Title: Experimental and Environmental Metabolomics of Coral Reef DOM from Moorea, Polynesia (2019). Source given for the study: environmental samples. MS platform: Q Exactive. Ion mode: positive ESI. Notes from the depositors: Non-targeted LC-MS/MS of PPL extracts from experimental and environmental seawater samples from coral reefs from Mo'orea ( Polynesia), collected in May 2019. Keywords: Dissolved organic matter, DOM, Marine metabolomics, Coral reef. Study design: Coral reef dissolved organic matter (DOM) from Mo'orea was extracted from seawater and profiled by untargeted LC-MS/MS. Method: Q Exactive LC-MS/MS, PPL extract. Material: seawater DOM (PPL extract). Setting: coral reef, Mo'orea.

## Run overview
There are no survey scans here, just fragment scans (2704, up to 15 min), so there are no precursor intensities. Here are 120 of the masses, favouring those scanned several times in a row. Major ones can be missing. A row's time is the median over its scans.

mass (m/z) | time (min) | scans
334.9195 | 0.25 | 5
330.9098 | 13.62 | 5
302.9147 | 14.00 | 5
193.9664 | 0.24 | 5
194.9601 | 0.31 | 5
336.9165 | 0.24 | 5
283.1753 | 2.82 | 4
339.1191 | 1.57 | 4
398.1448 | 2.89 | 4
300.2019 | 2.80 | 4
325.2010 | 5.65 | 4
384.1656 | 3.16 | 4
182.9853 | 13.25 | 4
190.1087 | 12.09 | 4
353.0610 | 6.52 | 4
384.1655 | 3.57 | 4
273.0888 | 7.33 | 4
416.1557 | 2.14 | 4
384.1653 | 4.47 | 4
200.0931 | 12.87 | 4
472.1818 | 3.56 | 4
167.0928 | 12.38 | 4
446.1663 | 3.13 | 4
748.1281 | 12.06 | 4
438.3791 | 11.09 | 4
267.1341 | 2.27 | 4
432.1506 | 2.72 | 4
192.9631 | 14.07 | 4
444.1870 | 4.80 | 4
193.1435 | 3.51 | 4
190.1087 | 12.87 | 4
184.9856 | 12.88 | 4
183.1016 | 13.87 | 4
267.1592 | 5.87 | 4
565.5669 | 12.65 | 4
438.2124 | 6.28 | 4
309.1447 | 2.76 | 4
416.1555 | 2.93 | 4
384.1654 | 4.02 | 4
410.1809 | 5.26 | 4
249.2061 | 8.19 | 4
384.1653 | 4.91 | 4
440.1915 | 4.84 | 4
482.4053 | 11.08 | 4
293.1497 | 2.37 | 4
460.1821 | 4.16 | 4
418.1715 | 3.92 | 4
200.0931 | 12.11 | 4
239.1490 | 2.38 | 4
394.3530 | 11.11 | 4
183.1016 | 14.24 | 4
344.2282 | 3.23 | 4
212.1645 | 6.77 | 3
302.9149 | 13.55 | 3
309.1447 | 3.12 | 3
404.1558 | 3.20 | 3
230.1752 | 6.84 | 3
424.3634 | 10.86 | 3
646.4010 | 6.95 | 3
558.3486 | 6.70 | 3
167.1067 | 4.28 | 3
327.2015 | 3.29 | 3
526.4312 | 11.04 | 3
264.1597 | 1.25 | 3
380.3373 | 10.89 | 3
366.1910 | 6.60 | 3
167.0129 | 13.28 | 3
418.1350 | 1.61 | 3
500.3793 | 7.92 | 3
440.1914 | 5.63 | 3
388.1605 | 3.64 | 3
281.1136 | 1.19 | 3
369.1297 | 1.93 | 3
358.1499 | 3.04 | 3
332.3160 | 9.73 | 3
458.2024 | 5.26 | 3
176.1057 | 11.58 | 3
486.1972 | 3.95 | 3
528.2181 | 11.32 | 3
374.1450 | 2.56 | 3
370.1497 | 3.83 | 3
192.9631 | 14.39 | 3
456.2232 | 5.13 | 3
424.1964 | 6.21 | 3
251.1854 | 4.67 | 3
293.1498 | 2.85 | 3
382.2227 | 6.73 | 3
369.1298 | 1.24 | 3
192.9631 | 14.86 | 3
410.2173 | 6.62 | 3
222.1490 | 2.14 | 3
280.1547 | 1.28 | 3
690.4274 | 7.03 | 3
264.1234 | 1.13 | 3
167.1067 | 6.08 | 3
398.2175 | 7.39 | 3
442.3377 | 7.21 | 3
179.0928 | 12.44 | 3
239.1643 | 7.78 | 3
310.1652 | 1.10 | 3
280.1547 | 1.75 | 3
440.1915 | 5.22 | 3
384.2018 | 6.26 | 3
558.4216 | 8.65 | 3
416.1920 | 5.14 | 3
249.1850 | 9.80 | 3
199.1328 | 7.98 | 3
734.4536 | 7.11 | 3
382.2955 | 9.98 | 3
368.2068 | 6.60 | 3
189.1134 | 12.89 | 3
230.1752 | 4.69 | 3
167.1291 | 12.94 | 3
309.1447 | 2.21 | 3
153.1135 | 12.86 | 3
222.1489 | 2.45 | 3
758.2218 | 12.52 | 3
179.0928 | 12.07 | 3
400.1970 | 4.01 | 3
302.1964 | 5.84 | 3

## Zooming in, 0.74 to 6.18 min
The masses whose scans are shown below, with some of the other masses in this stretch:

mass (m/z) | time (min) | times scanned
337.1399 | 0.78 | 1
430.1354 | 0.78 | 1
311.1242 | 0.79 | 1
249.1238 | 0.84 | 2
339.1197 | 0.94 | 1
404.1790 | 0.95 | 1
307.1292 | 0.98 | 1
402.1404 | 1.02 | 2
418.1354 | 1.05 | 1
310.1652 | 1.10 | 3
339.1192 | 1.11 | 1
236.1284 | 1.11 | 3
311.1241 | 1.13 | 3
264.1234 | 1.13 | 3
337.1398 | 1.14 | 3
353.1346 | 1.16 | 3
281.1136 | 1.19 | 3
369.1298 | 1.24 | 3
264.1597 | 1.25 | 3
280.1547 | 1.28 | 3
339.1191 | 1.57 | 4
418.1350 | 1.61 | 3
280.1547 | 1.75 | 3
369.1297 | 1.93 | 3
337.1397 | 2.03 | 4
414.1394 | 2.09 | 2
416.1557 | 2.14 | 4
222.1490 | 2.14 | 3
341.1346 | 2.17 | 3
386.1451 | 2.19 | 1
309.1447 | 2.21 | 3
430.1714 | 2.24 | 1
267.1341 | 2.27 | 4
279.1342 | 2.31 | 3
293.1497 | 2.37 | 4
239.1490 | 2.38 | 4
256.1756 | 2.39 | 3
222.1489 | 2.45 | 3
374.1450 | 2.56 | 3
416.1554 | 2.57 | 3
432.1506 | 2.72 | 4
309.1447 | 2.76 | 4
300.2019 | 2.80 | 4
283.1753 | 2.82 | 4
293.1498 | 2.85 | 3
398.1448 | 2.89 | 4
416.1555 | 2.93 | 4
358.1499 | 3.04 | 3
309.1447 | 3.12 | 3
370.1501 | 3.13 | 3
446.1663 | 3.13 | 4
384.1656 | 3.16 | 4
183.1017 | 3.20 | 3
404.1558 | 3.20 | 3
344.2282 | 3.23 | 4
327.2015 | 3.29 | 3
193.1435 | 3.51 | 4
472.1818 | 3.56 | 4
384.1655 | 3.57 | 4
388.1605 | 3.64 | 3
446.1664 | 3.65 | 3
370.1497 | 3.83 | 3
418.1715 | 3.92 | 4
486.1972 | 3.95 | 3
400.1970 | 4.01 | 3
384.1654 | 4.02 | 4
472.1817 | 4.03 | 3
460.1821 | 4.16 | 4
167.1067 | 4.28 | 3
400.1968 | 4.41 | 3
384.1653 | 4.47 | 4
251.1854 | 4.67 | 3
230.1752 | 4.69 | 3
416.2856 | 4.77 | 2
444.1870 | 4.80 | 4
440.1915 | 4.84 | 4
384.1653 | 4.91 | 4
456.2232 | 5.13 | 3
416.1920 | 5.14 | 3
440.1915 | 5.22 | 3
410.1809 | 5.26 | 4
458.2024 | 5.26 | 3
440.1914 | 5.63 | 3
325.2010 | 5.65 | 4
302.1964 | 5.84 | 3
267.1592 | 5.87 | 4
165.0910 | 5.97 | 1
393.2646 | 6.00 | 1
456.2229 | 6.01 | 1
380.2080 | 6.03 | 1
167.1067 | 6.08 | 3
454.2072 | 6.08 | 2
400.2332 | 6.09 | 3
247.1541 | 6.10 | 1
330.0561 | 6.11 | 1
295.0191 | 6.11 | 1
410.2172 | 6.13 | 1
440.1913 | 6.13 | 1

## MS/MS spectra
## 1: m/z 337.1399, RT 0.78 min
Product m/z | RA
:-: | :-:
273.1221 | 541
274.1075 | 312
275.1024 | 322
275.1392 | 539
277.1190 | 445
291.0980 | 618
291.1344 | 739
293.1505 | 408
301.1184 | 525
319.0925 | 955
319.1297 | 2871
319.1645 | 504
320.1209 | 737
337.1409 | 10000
Ion C16H21N2O6+, likely [M+H]+ of C16H20N2O6; structure open.
Annotated peaks:
274.1075 = C15H16NO4+ (loss of CH5NO2)
275.1024 = C14H15N2O4+ (loss of C2H6O2)
275.1392 = C15H19N2O3+ (loss of CH2O3)
277.1190 = C14H17N2O4+ (loss of C2H4O2)
291.0980 = C14H15N2O5+ (loss of C2H6O)
291.1344 = C15H19N2O4+ (loss of CH2O2)
293.1505 = C15H21N2O4+ (loss of CO2)
301.1184 = C16H17N2O4+ (loss of 2 H2O)
319.1297 = C16H19N2O5+ (loss of H2O)
337.1409 = precursor

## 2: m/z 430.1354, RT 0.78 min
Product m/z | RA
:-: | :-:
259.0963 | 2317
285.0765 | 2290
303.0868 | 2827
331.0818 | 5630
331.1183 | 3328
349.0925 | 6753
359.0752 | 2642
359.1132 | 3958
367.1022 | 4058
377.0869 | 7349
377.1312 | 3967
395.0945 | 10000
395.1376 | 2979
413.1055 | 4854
The ion is C18H24NO11+.
Annotated peaks:
259.0963 = C15H15O4+
285.0765 = C16H13O5+
303.0868 = C16H15O6+
331.0818 = C17H15O7+
349.0925 = C17H17O8+
367.1022 = C17H19O9+ (loss of CH5NO2)
377.0869 = C18H17O9+ (loss of 2 H2O + NH3)
377.1312 = C15H23NO10+•

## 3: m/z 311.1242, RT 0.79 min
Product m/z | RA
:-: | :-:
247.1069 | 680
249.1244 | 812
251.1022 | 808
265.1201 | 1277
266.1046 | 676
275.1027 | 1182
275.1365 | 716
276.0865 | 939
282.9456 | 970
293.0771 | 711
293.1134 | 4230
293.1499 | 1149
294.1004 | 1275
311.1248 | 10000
Ion C14H19N2O6+, likely [M+H]+ of C14H18N2O6; structure open.
Annotated peaks:
247.1069 = C13H15N2O3+ (loss of CH2O2 + H2O)
249.1244 = C13H17N2O3+ (loss of CH2O3)
251.1022 = C12H15N2O4+ (loss of C2H4O2)
275.1027 = C14H15N2O4+ (loss of 2 H2O)
276.0865 = C14H14NO5+ (loss of H2O + NH3)
293.1134 = C14H17N2O5+ (loss of H2O)
311.1248 = precursor

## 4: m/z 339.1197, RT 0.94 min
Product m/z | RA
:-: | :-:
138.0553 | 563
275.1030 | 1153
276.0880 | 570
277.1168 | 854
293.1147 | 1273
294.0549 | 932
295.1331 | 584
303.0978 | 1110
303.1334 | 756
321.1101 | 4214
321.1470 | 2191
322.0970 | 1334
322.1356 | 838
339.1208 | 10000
Best ion formula, uncertain: C15H19N2O7+. This scan alone may not settle the call.

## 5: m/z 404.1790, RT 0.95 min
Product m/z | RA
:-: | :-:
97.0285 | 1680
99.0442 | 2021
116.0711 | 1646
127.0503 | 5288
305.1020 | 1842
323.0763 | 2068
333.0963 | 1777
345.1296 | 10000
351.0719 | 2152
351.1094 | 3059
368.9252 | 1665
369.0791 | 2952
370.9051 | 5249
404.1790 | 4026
By mass alone: 127.0503 C5H7N2O2+, 116.0711 C5H10NO2+, 99.0442 C5H7O2+, 97.0285 C5H5O2+.

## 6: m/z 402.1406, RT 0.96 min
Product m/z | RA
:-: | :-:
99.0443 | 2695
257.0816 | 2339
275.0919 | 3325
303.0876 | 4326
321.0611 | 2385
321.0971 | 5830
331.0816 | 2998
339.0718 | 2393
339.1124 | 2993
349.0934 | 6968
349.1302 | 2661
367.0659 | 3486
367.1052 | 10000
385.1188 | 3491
Ion C17H24NO10+, likely [M+NH4]+ of C17H20O10; structure open.
Annotated peaks:
99.0443 = C5H7O2+
257.0816 = C15H13O4+
275.0919 = C15H15O5+
303.0876 = C16H15O6+
321.0611 = C15H13O8+
321.0971 = C16H17O7+
331.0816 = C17H15O7+
339.0718 = C15H15O9+

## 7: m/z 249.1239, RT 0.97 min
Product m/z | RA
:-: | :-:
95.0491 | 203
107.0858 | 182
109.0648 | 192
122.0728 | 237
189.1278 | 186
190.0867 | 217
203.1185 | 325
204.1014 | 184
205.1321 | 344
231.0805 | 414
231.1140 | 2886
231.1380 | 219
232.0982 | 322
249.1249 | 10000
Best ion formula, uncertain: C13H17N2O3+.

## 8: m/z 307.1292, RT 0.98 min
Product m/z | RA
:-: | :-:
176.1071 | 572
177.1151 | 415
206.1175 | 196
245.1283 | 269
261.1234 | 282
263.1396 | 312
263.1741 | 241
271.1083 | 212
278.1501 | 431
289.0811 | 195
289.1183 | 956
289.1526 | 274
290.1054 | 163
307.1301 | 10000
Best ion formula, uncertain: C15H19N2O5+.
Annotated peaks:
176.1071 = C11H14NO+
177.1151 = C11H15NO+•
206.1175 = C12H16NO2+
245.1283 = C14H17N2O2+ (loss of CH2O3)
261.1234 = C14H17N2O3+ (loss of CH2O2)
263.1396 = C14H19N2O3+ (loss of CO2)
271.1083 = C15H15N2O3+ (loss of 2 H2O)
289.1183 = C15H17N2O4+ (loss of H2O)
307.1301 = precursor

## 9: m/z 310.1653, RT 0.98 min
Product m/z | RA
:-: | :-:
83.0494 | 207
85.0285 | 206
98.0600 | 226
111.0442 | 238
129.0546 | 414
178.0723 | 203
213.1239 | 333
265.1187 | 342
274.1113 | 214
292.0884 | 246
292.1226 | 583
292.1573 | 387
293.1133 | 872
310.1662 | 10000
The ion is C16H24NO5+. Another ion of the same compound would help confirm this.

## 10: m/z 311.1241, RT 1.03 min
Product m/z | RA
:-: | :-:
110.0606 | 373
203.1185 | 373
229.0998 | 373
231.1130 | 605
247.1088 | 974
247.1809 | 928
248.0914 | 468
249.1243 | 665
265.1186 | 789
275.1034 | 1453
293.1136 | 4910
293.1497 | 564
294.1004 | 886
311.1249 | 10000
Ion C14H19N2O6+, likely [M+H]+ of C14H18N2O6; structure open.
Annotated peaks:
110.0606 = C6H8NO+
203.1185 = C12H15N2O+
231.1130 = C13H15N2O2+ (loss of CH4O4)
247.1088 = C13H15N2O3+ (loss of CH2O2 + H2O)
248.0914 = C13H14NO4+ (loss of CH5NO2)
249.1243 = C13H17N2O3+ (loss of CH2O3)
265.1186 = C13H17N2O4+ (loss of CH2O2)
275.1034 = C14H15N2O4+ (loss of 2 H2O)
293.1136 = C14H17N2O5+ (loss of H2O)
311.1249 = precursor

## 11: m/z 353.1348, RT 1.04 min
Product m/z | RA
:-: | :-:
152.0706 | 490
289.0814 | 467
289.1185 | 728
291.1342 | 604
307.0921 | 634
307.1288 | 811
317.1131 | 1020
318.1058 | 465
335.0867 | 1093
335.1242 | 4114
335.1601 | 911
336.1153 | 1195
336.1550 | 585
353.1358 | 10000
Best ion formula, uncertain: C16H21N2O7+.
Annotated peaks:
152.0706 = C8H10NO2+
289.0814 = C14H13N2O5+
289.1185 = C15H17N2O4+ (loss of CH2O2 + H2O)
291.1342 = C15H19N2O4+ (loss of CH2O3)
307.0921 = C14H15N2O6+ (loss of C2H6O)
307.1288 = C15H19N2O5+ (loss of CH2O2)
317.1131 = C16H17N2O5+ (loss of 2 H2O)
335.1242 = C16H19N2O6+ (loss of H2O)
353.1358 = precursor

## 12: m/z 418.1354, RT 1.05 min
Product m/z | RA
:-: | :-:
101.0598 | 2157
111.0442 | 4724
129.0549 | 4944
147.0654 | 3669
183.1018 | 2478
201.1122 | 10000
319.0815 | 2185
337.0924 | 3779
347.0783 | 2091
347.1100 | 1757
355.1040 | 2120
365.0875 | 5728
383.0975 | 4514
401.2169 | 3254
Ion C17H24NO11+, likely [M+NH4]+ of C17H20O11; structure open.
Annotated peaks:
101.0598 = C5H9O2+
111.0442 = C6H7O2+
129.0549 = C6H9O3+
147.0654 = C6H11O4+
183.1018 = C10H15O3+
201.1122 = C10H17O4+
319.0815 = C16H15O7+
337.0924 = C16H17O8+
365.0875 = C17H17O9+ (loss of 2 H2O + NH3)
383.0975 = C17H19O10+ (loss of H2O + NH3)

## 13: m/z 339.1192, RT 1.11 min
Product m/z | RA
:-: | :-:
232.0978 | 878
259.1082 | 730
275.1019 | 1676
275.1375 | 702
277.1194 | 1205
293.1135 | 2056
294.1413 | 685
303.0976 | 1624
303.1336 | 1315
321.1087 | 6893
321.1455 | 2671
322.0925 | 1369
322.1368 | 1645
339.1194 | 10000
Ion C15H19N2O7+, likely [M+H]+ of C15H18N2O7; structure open.
Annotated peaks:
232.0978 = C13H14NO3+
259.1082 = C14H15N2O3+ (loss of CH4O4)
275.1019 = C14H15N2O4+ (loss of CH2O2 + H2O)
277.1194 = C14H17N2O4+ (loss of CH2O3)
293.1135 = C14H17N2O5+ (loss of CH2O2)
303.0976 = C15H15N2O5+ (loss of 2 H2O)
321.1087 = C15H17N2O6+ (loss of H2O)
322.0925 = C15H16NO7+ (loss of NH3)
339.1194 = precursor

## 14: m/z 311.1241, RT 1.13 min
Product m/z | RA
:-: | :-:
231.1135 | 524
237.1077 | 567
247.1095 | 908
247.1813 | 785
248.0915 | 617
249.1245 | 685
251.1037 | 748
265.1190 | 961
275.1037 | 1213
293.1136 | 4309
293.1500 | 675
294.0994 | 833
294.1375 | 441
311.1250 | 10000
Ion C14H19N2O6+, likely [M+H]+ of C14H18N2O6; structure open.
Annotated peaks:
231.1135 = C13H15N2O2+ (loss of CH4O4)
248.0915 = C13H14NO4+ (loss of CH5NO2)
249.1245 = C13H17N2O3+ (loss of CH2O3)
251.1037 = C12H15N2O4+ (loss of C2H4O2)
265.1190 = C13H17N2O4+ (loss of CH2O2)
275.1037 = C14H15N2O4+ (loss of 2 H2O)
293.1136 = C14H17N2O5+ (loss of H2O)
311.1250 = precursor

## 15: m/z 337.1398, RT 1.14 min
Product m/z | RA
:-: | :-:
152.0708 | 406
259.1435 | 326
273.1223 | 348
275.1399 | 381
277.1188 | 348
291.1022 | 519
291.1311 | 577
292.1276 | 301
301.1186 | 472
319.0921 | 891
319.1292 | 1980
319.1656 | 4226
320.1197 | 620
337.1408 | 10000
Best ion formula, uncertain: C16H21N2O6+. This scan alone may not settle the call.

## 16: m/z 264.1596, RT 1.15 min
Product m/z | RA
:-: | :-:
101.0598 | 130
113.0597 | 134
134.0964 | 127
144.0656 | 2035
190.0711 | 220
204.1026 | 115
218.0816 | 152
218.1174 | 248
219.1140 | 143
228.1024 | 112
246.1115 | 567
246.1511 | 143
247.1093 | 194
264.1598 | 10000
Best ion formula, uncertain: C15H22NO3+.
Annotated peaks:
101.0598 = C5H9O2+
113.0597 = C6H9O2+
134.0964 = C9H12N+
144.0656 = C6H10NO3+
204.1026 = C12H14NO2+ (loss of C3H8O)
218.1174 = C13H16NO2+ (loss of C2H6O)
264.1598 = precursor

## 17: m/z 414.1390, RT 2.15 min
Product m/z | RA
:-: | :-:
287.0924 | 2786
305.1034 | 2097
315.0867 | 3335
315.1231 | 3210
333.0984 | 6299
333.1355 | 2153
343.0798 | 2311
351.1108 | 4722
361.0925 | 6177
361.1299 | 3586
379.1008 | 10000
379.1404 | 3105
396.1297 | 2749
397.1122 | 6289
The ion is C18H24NO10+.
Annotated peaks:
287.0924 = C16H15O5+
315.0867 = C17H15O6+
361.0925 = C18H17O8+ (loss of 2 H2O + NH3)
396.1297 = C18H22NO9+ (loss of H2O)
397.1122 = C18H21O10+ (loss of NH3)

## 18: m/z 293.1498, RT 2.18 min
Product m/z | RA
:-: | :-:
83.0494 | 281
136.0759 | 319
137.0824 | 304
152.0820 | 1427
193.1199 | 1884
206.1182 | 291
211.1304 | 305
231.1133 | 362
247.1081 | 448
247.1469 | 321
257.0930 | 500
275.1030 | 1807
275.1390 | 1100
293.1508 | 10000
The ion is C15H21N2O4+. This scan alone may not settle the call.

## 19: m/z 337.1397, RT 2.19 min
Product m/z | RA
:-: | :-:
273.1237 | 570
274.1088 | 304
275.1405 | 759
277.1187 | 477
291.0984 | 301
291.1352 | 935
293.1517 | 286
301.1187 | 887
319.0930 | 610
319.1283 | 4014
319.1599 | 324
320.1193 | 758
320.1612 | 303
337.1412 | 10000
Ion C16H21N2O6+, likely [M+H]+ of C16H20N2O6; structure open.
Annotated peaks:
273.1237 = C15H17N2O3+ (loss of CH2O2 + H2O)
277.1187 = C14H17N2O4+ (loss of C2H4O2)
291.0984 = C14H15N2O5+ (loss of C2H6O)
291.1352 = C15H19N2O4+ (loss of CH2O2)
301.1187 = C16H17N2O4+ (loss of 2 H2O)
319.1283 = C16H19N2O5+ (loss of H2O)
337.1412 = precursor

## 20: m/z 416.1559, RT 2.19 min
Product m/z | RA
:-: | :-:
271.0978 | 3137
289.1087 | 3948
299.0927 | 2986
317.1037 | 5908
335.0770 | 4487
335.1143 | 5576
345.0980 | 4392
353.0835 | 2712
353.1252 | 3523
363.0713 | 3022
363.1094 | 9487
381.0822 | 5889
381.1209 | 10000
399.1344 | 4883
The ion is C18H26NO10+.

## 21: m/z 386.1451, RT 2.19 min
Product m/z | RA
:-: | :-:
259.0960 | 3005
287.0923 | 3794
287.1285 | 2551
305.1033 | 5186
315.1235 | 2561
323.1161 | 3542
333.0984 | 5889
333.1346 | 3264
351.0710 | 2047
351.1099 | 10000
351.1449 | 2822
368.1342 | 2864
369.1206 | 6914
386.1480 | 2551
The ion is C17H24NO9+.

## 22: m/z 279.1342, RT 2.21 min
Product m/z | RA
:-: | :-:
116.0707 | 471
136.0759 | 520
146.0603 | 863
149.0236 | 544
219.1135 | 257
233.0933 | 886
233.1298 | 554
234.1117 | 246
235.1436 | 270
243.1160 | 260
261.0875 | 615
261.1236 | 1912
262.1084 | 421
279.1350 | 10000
Ion C14H19N2O4+, likely [M+H]+ of C14H18N2O4; structure open.
Annotated peaks:
116.0707 = C5H10NO2+
136.0759 = C8H10NO+
146.0603 = C9H8NO+
149.0236 = C8H5O3+
219.1135 = C12H15N2O2+ (loss of C2H4O2)
234.1117 = C13H16NO3+ (loss of CH3NO)
235.1436 = C13H19N2O2+ (loss of CO2)
261.1236 = C14H17N2O3+ (loss of H2O)
262.1084 = C14H16NO4+ (loss of NH3)
279.1350 = precursor

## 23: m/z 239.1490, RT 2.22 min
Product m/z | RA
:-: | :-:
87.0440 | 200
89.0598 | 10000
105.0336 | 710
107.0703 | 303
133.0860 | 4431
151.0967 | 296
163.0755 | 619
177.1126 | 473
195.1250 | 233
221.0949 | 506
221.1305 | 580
Likely pentaethylene glycol, OCCOCCOCCOCCOCCO (C10H22O6, [M+H]+). Likely class: Organooxygen compounds.
Annotated peaks:
89.0598 = C4H9O2+
105.0336 = C7H5O+
133.0860 = C6H13O3+
177.1126 = C8H17O4+ (loss of C2H6O2)
Structure candidates for C10H22O6 [M+H]+, most likely first:
pentaethylene glycol, OCCOCCOCCOCCOCCO, p=0.82
not listed, p=0.18

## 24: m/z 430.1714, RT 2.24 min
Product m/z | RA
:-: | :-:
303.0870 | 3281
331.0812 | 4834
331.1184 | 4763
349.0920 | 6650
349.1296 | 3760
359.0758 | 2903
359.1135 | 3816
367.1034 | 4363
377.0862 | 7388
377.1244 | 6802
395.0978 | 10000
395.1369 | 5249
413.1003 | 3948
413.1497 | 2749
Ion C19H28NO10+, likely [M+NH4]+ of C19H24O10; structure open.
Annotated peaks:
303.0870 = C16H15O6+
331.0812 = C17H15O7+
331.1184 = C18H19O6+
349.0920 = C17H17O8+
349.1296 = C18H21O7+
359.1135 = C19H19O7+
367.1034 = C17H19O9+
377.1244 = C19H21O8+ (loss of 2 H2O + NH3)

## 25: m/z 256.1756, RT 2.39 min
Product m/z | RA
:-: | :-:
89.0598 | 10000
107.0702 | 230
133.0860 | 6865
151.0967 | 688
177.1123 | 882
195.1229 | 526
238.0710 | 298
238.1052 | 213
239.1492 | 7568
Appears at about the same time as scan 23, and together they fit one molecule, C10H22O6, as [M+H]+ there and [M+NH4]+ here. pentaethylene glycol, OCCOCCOCCOCCOCCO; C10H22O6, [M+NH4]+. No standard was run.
Annotated peaks:
89.0598 = C4H9O2+
133.0860 = C6H13O3+
151.0967 = C6H15O4+
177.1123 = C8H17O4+
195.1229 = C8H19O5+ (loss of C2H7NO)
239.1492 = C10H23O6+ (loss of NH3)
Structure candidates for C10H22O6 [M+NH4]+, most likely first:
pentaethylene glycol, OCCOCCOCCOCCOCCO, p=0.91
not listed, p=0.09

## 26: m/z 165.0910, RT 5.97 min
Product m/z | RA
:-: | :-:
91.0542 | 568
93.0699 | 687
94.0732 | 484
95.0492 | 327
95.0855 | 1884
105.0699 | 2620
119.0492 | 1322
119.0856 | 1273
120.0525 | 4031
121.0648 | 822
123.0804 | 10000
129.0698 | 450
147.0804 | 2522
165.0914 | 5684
Ion C10H13O2+, likely [M+H]+ of C10H12O2; structure open.
Annotated peaks:
91.0542 = C7H7+ (loss of C3H6O2)
93.0699 = C7H9+ (loss of C3H4O2)
95.0855 = C7H11+ (loss of C3H2O2)
105.0699 = C8H9+ (loss of C2H4O2)
119.0492 = C8H7O+ (loss of C2H6O)
119.0856 = C9H11+ (loss of CH2O2)
121.0648 = C8H9O+ (loss of C2H4O)
123.0804 = C8H11O+ (loss of C2H2O)
129.0698 = C10H9+ (loss of 2 H2O)
147.0804 = C10H11O+ (loss of H2O)
165.0914 = precursor

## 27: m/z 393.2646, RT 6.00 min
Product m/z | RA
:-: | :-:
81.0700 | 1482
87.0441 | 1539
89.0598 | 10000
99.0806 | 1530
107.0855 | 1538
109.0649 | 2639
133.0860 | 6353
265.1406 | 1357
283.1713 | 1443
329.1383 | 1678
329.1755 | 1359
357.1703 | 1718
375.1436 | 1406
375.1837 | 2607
Best ion formula, uncertain: C23H37O5+.
Annotated peaks:
81.0700 = C6H9+
87.0441 = C4H7O2+
99.0806 = C6H11O+
107.0855 = C8H11+
109.0649 = C7H9O+

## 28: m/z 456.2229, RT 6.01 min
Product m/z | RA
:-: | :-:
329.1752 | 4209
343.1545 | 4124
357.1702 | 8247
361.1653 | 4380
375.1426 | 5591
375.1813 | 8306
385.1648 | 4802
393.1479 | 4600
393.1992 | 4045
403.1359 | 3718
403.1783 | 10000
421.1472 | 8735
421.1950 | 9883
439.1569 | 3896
The ion is C22H34NO9+.
Annotated peaks:
329.1752 = C20H25O4+
343.1545 = C20H23O5+
357.1702 = C21H25O5+
361.1653 = C20H25O6+
375.1813 = C21H27O6+
385.1648 = C22H25O6+

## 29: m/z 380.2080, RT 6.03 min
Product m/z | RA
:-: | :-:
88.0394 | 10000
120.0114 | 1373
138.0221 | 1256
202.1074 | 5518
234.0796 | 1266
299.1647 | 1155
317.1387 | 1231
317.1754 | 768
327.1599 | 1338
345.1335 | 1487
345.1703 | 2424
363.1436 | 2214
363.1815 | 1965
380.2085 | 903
Best ion formula, uncertain: C20H30NO6+.
Annotated peaks:
202.1074 = C9H16NO4+
299.1647 = C19H23O3+
317.1387 = C18H21O5+
317.1754 = C19H25O4+ (loss of CH5NO2)
327.1599 = C20H23O4+ (loss of 2 H2O + NH3)
345.1703 = C20H25O5+ (loss of H2O + NH3)
363.1815 = C20H27O6+ (loss of NH3)
380.2085 = precursor

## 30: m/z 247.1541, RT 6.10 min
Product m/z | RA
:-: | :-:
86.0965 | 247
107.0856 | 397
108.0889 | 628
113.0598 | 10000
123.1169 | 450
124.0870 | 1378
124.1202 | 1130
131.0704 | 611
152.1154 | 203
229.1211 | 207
Ion C12H23O5+, likely [M+H]+ of C12H22O5; structure open.
Annotated peaks:
113.0598 = C6H9O2+
123.1169 = C9H15+
131.0704 = C6H11O3+

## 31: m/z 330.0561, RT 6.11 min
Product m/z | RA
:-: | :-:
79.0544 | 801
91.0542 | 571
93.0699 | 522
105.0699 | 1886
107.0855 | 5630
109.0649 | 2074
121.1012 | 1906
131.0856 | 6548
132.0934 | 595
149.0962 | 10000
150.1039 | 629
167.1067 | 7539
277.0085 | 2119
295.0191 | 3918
Losses from the precursor: H2O + NH3 to 295.0191. By mass alone: 121.1012 C9H13+, 109.0649 C7H9O+, 107.0855 C8H11+, 105.0699 C8H9+, 93.0699 C7H9+, 91.0542 C7H7+, 79.0544 C6H7+. Ranked ion formulas (unconfirmed): C14H17ClNO4S+, score 0.08.

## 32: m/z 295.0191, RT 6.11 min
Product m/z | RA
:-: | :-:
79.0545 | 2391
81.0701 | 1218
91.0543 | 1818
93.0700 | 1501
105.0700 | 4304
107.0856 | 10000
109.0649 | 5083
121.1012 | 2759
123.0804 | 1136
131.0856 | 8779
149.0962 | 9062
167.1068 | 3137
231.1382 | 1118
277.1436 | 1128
By mass alone: 93.0700 C7H9+, 91.0543 C7H7+, 81.0701 C6H9+, 79.0545 C6H7+. Possible markers: 91.0543 (benzyl or tropylium).

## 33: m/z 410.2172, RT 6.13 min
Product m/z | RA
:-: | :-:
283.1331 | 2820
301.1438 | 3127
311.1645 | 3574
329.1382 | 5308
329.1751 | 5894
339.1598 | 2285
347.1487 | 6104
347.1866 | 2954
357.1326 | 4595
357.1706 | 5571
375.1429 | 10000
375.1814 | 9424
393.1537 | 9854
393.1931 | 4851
Ion C21H32NO7+, likely [M+NH4]+ of C21H28O7; structure open.
Annotated peaks:
283.1331 = C18H19O3+
301.1438 = C18H21O4+
311.1645 = C20H23O3+
329.1382 = C19H21O5+
329.1751 = C20H25O4+
339.1598 = C21H23O4+
347.1487 = C19H23O6+
347.1866 = C20H27O5+ (loss of CH5NO2)
357.1706 = C21H25O5+ (loss of 2 H2O + NH3)
375.1814 = C21H27O6+ (loss of H2O + NH3)

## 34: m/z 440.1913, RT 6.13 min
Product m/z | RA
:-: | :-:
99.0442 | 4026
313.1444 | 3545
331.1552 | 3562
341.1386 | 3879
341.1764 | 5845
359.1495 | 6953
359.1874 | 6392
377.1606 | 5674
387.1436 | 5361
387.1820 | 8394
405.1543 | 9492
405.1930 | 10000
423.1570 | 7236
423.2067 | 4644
Ion C21H30NO9+, likely [M+NH4]+ of C21H26O9; structure open.
Annotated peaks:
99.0442 = C5H7O2+
313.1444 = C19H21O4+
331.1552 = C19H23O5+
341.1386 = C20H21O5+
359.1495 = C20H23O6+
377.1606 = C20H25O7+ (loss of CH5NO2)
387.1436 = C21H23O7+ (loss of 2 H2O + NH3)
405.1543 = C21H25O8+ (loss of H2O + NH3)

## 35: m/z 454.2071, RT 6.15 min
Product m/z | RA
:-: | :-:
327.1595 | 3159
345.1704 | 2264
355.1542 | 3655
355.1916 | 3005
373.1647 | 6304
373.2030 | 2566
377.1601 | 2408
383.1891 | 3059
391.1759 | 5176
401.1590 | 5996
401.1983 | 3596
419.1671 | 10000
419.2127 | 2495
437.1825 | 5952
Ion C22H32NO9+, likely [M+NH4]+ of C22H28O9; structure open.
Annotated peaks:
327.1595 = C20H23O4+
345.1704 = C20H25O5+
355.1542 = C21H23O5+
373.1647 = C21H25O6+
377.1601 = C20H25O7+ (loss of C2H7NO2)
391.1759 = C21H27O7+ (loss of CH5NO2)
401.1590 = C22H25O7+ (loss of 2 H2O + NH3)
437.1825 = C22H29O9+ (loss of NH3)

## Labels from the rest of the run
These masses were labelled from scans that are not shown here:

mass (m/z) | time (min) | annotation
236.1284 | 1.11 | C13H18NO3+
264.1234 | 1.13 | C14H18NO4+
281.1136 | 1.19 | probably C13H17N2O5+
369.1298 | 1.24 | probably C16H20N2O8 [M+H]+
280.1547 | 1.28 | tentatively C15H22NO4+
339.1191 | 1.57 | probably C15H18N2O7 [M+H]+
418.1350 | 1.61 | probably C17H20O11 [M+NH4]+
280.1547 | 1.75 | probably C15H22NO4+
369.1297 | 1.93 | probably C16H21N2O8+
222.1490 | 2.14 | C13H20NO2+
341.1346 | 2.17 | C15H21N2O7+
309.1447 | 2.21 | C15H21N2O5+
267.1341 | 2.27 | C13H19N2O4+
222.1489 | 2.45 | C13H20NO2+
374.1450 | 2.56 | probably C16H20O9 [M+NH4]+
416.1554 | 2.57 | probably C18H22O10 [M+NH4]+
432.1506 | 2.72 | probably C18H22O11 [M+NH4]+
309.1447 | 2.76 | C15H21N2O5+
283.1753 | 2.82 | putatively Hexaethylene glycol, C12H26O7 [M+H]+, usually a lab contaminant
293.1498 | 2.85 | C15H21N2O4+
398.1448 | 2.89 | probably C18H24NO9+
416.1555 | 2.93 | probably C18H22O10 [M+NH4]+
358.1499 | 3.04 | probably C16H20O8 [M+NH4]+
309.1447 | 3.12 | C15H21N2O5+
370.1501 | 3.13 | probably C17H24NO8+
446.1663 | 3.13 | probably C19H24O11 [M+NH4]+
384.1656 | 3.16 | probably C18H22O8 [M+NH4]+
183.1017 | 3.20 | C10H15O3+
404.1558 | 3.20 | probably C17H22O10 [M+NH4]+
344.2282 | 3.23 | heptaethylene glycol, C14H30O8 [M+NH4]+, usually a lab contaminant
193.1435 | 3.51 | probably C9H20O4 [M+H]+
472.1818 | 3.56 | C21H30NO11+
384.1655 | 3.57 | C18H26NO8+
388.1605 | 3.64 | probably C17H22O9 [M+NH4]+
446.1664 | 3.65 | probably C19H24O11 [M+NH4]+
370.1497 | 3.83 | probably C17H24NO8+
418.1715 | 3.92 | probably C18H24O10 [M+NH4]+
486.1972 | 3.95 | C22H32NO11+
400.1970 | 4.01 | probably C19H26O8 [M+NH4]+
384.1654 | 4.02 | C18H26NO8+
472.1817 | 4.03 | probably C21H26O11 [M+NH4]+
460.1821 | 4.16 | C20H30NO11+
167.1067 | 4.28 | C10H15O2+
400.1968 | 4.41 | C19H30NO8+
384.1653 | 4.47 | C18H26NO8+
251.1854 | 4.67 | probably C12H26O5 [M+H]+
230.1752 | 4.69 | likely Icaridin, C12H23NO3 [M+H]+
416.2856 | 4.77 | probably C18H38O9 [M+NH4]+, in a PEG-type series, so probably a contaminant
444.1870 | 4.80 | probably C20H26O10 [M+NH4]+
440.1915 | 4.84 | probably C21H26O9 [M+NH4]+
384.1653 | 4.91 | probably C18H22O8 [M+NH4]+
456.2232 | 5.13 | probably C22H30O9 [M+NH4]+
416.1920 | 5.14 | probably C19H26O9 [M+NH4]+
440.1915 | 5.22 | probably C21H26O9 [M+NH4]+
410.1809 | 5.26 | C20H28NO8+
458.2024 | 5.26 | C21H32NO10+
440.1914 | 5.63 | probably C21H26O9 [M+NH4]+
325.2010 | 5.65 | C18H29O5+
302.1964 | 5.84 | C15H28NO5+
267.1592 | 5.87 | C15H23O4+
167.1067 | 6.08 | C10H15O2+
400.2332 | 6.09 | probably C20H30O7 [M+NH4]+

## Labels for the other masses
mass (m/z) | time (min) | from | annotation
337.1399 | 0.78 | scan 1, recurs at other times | probably C16H20N2O6 [M+H]+ (perhaps background, or a peak's tail)
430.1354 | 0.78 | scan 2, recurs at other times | C18H24NO11+ (perhaps background, or a peak's tail)
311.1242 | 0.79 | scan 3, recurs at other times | probably C14H18N2O6 [M+H]+ (perhaps background, or a peak's tail)
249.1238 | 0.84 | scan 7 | tentatively C13H17N2O3+
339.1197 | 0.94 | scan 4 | tentatively C15H19N2O7+
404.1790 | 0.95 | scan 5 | unknown
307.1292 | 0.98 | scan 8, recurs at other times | tentatively C15H19N2O5+ (perhaps background, or a peak's tail)
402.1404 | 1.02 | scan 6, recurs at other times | probably C17H20O10 [M+NH4]+ (perhaps background, or a peak's tail)
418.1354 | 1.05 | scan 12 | probably C17H20O11 [M+NH4]+
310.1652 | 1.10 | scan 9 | probably C16H24NO5+
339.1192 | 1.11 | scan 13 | probably C15H18N2O7 [M+H]+
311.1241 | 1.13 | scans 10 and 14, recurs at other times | probably C14H18N2O6 [M+H]+ (perhaps background, or a peak's tail)
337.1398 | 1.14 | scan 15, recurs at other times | tentatively C16H21N2O6+ (perhaps background, or a peak's tail)
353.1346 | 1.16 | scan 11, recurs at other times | tentatively C16H21N2O7+ (perhaps background, or a peak's tail)
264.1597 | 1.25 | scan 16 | tentatively C15H22NO3+
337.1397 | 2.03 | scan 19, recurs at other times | probably C16H20N2O6 [M+H]+ (perhaps background, or a peak's tail)
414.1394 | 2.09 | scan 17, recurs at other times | C18H24NO10+ (perhaps background, or a peak's tail)
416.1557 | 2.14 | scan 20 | probably C18H26NO10+
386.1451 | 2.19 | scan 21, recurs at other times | probably C17H24NO9+ (perhaps background, or a peak's tail)
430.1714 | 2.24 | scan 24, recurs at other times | probably C19H24O10 [M+NH4]+ (perhaps background, or a peak's tail)
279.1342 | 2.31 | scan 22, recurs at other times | probably C14H18N2O4 [M+H]+ (perhaps background, or a peak's tail)
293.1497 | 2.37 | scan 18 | probably C15H21N2O4+
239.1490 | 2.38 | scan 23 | likely pentaethylene glycol, C10H22O6 [M+H]+, usually a lab contaminant
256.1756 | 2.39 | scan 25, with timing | probably [M+NH4]+ of the molecule that gives 239.1490 (likely pentaethylene glycol), usually a lab contaminant
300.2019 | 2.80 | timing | probably [M+NH4]+ of the molecule that gives 283.1753 (putatively Hexaethylene glycol), usually a lab contaminant
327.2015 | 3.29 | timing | probably [M+H]+ of the molecule that gives 344.2282 (heptaethylene glycol), usually a lab contaminant
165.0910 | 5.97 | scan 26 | probably C10H12O2 [M+H]+
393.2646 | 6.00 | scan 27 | tentatively C23H37O5+
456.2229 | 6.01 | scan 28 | C22H34NO9+
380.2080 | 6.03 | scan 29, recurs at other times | tentatively C20H30NO6+ (perhaps background, or a peak's tail)
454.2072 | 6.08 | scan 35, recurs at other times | probably C22H28O9 [M+NH4]+ (perhaps background, or a peak's tail)
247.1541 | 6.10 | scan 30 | probably C12H22O5 [M+H]+
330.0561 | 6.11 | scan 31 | unknown
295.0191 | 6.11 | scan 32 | unknown
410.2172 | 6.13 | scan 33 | probably C21H28O7 [M+NH4]+
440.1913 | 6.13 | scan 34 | probably C21H26O9 [M+NH4]+

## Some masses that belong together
- At 2.38 min, 2 masses probably come from one molecule, likely pentaethylene glycol (C10H22O6), usually a lab contaminant: 239.1490 [M+H]+ and 256.1756 [M+NH4]+.
- At 2.82 min, 2 masses probably come from one molecule, putatively Hexaethylene glycol (C12H26O7), usually a lab contaminant: 283.1753 [M+H]+ and 300.2019 [M+NH4]+.
- At 3.23 min, 2 masses probably come from one molecule, heptaethylene glycol (C14H30O8), usually a lab contaminant: 344.2282 [M+NH4]+ and 327.2015 [M+H]+.